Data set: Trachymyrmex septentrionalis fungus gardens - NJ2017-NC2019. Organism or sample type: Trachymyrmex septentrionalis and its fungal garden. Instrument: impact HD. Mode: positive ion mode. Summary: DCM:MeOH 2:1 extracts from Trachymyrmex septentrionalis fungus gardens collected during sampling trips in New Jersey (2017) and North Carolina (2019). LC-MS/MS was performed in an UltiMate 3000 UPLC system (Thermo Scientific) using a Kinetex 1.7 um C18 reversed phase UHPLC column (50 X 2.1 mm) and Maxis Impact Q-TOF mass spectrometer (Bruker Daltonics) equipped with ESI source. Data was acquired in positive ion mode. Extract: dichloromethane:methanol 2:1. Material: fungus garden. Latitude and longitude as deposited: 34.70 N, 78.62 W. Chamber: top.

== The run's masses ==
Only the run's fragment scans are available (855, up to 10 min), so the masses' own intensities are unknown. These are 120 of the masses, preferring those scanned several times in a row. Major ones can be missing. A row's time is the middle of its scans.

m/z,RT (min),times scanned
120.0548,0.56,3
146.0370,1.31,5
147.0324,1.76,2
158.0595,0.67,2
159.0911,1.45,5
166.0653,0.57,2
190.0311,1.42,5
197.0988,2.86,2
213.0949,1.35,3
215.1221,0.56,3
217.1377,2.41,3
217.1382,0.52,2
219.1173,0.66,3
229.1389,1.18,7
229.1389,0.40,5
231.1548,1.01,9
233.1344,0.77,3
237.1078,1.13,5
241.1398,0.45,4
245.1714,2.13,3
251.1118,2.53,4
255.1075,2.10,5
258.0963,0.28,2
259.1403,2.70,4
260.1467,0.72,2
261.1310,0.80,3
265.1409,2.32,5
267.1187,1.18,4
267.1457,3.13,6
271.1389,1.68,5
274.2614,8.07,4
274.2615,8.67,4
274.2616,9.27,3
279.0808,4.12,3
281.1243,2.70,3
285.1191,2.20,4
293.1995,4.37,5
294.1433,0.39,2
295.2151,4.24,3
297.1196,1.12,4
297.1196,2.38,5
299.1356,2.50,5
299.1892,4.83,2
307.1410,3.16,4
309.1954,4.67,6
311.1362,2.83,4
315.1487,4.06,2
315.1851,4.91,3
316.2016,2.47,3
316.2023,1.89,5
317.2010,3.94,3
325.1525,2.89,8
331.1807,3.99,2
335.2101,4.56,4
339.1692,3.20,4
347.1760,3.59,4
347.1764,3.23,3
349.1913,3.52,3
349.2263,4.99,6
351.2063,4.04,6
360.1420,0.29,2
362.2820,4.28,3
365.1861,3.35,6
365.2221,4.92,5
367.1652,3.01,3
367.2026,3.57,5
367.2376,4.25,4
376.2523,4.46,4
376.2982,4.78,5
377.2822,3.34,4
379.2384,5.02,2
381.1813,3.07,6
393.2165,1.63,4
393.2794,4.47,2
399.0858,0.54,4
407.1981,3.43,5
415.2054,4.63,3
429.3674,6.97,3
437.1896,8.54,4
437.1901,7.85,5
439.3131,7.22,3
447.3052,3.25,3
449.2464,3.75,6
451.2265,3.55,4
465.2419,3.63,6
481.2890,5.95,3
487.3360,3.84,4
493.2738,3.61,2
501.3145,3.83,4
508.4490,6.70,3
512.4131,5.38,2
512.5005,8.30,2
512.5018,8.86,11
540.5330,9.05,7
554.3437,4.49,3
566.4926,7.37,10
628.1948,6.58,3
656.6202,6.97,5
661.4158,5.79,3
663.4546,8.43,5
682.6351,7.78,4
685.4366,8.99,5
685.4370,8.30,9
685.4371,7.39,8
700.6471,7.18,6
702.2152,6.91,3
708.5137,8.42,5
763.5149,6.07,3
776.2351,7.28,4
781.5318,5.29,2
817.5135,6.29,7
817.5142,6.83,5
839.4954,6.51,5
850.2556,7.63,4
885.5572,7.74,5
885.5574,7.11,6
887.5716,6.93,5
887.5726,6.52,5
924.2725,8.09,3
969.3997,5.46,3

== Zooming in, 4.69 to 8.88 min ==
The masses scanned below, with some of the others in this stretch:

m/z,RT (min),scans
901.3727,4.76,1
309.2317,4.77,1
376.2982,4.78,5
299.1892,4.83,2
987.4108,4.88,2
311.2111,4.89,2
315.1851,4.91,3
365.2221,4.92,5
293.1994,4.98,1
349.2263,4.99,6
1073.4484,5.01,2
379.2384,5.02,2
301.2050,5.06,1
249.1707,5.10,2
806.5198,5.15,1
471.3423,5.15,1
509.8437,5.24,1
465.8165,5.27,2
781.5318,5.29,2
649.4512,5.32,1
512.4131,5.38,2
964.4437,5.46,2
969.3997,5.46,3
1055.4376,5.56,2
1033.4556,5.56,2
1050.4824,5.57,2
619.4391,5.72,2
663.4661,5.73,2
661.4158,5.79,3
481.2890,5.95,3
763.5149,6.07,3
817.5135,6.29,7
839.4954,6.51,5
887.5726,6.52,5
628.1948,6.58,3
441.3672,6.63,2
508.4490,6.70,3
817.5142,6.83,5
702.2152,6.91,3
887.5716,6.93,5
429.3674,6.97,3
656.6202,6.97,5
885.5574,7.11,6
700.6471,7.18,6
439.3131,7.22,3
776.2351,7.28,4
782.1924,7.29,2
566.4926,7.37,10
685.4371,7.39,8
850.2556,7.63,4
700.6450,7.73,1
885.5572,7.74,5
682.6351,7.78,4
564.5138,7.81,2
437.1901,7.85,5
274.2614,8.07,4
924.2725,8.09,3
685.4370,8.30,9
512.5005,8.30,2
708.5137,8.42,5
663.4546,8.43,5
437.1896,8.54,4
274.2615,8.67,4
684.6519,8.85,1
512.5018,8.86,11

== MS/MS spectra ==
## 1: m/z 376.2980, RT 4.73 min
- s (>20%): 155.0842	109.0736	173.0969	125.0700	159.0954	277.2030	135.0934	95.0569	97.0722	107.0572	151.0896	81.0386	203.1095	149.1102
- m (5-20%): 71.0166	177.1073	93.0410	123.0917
Fragments with one fitting formula: 123.0917 C7H11N2+. No formula scored well. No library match.

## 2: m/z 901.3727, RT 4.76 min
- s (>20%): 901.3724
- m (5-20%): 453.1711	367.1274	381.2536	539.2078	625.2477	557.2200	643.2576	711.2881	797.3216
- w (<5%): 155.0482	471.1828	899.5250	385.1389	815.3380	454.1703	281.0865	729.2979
Composition C40H62NaO21+; not identified further.

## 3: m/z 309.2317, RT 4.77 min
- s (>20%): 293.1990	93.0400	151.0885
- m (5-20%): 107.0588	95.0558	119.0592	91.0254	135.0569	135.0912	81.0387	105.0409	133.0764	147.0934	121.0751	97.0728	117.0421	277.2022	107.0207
Fragments with one fitting formula: 135.0912 C8H11N2+. No formula scored well. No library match.

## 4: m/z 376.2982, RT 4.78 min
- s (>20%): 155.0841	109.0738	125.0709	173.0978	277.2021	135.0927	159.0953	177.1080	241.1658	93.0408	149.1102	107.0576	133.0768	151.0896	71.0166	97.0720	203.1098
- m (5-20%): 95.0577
Fragments with one fitting formula: 125.0709 C6H9N2O+. No formula scored well. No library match.

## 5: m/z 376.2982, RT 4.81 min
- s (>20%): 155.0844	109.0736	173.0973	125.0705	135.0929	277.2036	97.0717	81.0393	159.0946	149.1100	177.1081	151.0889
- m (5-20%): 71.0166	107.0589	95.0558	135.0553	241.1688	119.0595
Fragments with one fitting formula: 125.0705 C6H9N2O+. No formula scored well. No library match.

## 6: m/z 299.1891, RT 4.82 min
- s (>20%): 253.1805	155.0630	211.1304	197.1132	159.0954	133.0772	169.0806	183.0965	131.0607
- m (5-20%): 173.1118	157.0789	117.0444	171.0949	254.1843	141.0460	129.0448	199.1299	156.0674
No formula scored well. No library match.

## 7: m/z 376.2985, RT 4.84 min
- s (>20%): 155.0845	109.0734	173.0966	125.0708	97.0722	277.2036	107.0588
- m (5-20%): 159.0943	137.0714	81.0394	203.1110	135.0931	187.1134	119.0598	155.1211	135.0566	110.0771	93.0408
Fragments with one fitting formula: 137.0714 C7H9N2O+, 125.0708 C6H9N2O+. No formula scored well. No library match.

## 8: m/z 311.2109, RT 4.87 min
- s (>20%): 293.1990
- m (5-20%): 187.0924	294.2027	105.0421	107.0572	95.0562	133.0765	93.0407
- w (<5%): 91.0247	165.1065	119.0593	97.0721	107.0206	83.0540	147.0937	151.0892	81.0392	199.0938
Losses from the precursor: H2O to 293.1990. No formula scored well. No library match.

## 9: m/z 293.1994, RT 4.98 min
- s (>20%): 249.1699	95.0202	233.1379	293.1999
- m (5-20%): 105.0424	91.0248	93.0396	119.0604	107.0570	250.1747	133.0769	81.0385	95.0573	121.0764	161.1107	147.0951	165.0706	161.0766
Fragments with one fitting formula: 121.0764 C7H9N2+, 119.0604 C7H7N2+. No formula scored well. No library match.

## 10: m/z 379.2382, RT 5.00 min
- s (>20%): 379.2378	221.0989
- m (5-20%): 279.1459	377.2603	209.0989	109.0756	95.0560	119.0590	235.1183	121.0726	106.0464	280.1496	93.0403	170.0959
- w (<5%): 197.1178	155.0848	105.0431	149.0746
Fragments with one fitting formula: 109.0756 C6H9N2+. No formula scored well. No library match.

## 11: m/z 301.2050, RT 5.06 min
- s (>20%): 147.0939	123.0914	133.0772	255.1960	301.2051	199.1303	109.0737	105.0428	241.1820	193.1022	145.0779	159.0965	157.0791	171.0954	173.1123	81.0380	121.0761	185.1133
Fragments with one fitting formula: 123.0914 C7H11N2+. No formula scored well. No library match.

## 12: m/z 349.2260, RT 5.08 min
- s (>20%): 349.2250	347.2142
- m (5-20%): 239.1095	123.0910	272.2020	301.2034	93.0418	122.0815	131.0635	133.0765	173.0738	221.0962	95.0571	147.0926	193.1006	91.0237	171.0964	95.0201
Fragments with one fitting formula: 122.0815 C4H12NO3+. No formula scored well. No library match.

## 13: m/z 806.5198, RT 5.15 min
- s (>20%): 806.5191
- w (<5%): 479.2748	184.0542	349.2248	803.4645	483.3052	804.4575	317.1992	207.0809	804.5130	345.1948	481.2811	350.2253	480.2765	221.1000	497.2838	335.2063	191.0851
No formula scored well. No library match.

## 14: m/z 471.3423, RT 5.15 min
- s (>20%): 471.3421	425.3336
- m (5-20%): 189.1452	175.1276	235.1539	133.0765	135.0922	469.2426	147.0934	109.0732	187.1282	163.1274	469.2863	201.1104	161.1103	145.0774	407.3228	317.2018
Fragments with one fitting formula: 135.0922 C8H11N2+. No formula scored well. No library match.

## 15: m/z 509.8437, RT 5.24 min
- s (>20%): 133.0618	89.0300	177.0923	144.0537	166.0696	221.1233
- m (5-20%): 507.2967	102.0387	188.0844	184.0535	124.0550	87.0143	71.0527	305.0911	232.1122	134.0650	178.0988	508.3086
No formula scored well. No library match.

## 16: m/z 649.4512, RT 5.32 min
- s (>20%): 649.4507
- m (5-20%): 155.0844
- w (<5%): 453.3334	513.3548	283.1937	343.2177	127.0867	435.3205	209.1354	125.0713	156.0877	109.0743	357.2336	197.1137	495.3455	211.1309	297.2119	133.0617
Fragments with one fitting formula: 127.0867 C6H11N2O+, 125.0713 C6H9N2O+. No formula scored well. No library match.

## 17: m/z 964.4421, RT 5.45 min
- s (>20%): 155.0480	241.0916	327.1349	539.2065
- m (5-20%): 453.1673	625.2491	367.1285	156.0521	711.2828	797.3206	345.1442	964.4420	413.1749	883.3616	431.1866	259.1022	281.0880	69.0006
Ion formula probably C44H70NO22+. This ion alone may not settle the call.

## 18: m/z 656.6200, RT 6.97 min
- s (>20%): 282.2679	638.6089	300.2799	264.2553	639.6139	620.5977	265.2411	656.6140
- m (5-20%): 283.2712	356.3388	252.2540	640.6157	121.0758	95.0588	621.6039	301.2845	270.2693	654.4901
Ion formula probably C40H82NO5+.

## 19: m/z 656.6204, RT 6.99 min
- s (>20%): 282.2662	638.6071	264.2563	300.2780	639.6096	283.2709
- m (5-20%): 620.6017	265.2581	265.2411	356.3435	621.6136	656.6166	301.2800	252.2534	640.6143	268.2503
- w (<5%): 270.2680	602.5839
Ion formula probably C40H82NO5+. Some main peaks are unassigned, so the spectrum may be mixed.

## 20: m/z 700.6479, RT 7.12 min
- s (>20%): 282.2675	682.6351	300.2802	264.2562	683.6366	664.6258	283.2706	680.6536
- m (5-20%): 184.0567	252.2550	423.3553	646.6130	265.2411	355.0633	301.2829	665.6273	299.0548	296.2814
Losses from the precursor: H2O to 682.6351, 2 H2O to 664.6258. No formula scored well. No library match.

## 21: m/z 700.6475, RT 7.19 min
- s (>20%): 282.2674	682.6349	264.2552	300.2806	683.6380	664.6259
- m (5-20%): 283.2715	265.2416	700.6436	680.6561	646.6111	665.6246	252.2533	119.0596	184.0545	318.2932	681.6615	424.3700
Losses from the precursor: H2O to 682.6349, 2 H2O to 664.6259. No formula scored well. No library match.

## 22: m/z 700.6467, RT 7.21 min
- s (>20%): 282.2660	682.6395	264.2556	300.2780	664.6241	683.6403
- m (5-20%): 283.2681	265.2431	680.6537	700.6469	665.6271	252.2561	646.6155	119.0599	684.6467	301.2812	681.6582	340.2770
Ion formula probably C42H86NO6+. This scan alone may not settle the call. Some main peaks are unassigned, so the spectrum may be mixed.

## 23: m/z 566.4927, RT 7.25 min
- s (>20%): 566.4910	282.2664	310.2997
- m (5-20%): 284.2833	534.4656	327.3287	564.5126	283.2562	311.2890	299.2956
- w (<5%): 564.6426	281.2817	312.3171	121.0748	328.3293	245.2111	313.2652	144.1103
Losses from the precursor: CH4O to 534.4656. No formula scored well. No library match.

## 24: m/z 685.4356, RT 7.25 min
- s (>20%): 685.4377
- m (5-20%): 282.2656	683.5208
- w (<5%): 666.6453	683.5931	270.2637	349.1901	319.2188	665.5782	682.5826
Composition C42H63NaO4P+; not identified further. This ion alone may not settle the call.

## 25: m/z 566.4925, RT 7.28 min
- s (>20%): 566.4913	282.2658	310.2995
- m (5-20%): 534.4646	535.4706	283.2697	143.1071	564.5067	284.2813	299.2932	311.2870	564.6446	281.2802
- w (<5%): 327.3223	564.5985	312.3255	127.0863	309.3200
Losses from the precursor: CH4O to 534.4646. Fragments with one fitting formula: 143.1071 C8H15O2+, 127.0863 C6H11N2O+. No formula scored well. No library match.

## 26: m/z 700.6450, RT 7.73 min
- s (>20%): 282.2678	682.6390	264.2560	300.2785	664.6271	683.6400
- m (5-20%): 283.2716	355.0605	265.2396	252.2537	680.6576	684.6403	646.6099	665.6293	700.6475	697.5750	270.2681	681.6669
Ion formula probably C42H86NO6+. This ion alone may not settle the call.

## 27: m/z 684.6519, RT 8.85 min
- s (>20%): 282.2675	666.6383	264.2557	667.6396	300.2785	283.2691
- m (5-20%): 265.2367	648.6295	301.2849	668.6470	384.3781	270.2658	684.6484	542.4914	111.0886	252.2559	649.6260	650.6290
Ion formula probably C42H86NO5+. Some main peaks are unassigned, so the spectrum may be mixed.

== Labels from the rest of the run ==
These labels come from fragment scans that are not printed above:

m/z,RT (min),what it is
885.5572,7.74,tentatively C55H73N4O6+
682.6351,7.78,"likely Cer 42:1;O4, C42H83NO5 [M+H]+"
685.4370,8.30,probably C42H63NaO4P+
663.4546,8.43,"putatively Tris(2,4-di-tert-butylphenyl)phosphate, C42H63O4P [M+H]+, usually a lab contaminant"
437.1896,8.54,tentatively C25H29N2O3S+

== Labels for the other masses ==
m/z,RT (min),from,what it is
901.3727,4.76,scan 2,probably C40H62NaO21+
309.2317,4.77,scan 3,unassigned
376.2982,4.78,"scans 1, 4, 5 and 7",unassigned
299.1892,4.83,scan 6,unassigned
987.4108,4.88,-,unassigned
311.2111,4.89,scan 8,unassigned
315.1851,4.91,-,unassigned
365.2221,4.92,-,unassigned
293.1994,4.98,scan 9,unassigned
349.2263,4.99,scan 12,unassigned
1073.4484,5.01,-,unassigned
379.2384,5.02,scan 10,unassigned
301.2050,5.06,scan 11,unassigned
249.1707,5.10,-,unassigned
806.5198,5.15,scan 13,unassigned
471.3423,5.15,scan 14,unassigned
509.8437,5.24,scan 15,unassigned
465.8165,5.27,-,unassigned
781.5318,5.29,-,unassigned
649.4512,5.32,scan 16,unassigned
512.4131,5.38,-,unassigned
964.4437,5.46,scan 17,tentatively C44H70NO22+
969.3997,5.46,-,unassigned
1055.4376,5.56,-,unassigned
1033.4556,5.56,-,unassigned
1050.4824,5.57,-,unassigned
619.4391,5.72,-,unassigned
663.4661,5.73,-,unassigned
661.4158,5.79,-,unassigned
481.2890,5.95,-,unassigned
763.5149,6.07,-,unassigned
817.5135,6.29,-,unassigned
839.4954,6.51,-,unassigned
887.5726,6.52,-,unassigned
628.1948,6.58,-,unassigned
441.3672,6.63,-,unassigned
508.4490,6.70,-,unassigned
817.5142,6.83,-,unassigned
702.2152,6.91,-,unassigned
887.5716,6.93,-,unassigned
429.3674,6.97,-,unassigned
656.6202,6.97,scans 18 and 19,tentatively C40H82NO5+
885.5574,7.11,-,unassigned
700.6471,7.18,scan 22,tentatively C42H86NO6+ (the spectrum may be mixed)
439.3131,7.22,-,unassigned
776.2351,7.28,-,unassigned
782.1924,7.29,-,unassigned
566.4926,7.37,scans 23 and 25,unassigned
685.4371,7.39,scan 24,probably C42H63NaO4P+
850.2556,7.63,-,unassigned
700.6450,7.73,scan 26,tentatively C42H86NO6+
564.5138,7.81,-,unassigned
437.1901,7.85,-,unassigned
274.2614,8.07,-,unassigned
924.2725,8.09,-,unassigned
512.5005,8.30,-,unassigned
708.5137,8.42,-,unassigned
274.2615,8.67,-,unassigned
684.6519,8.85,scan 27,tentatively C42H86NO5+ (the spectrum may be mixed)
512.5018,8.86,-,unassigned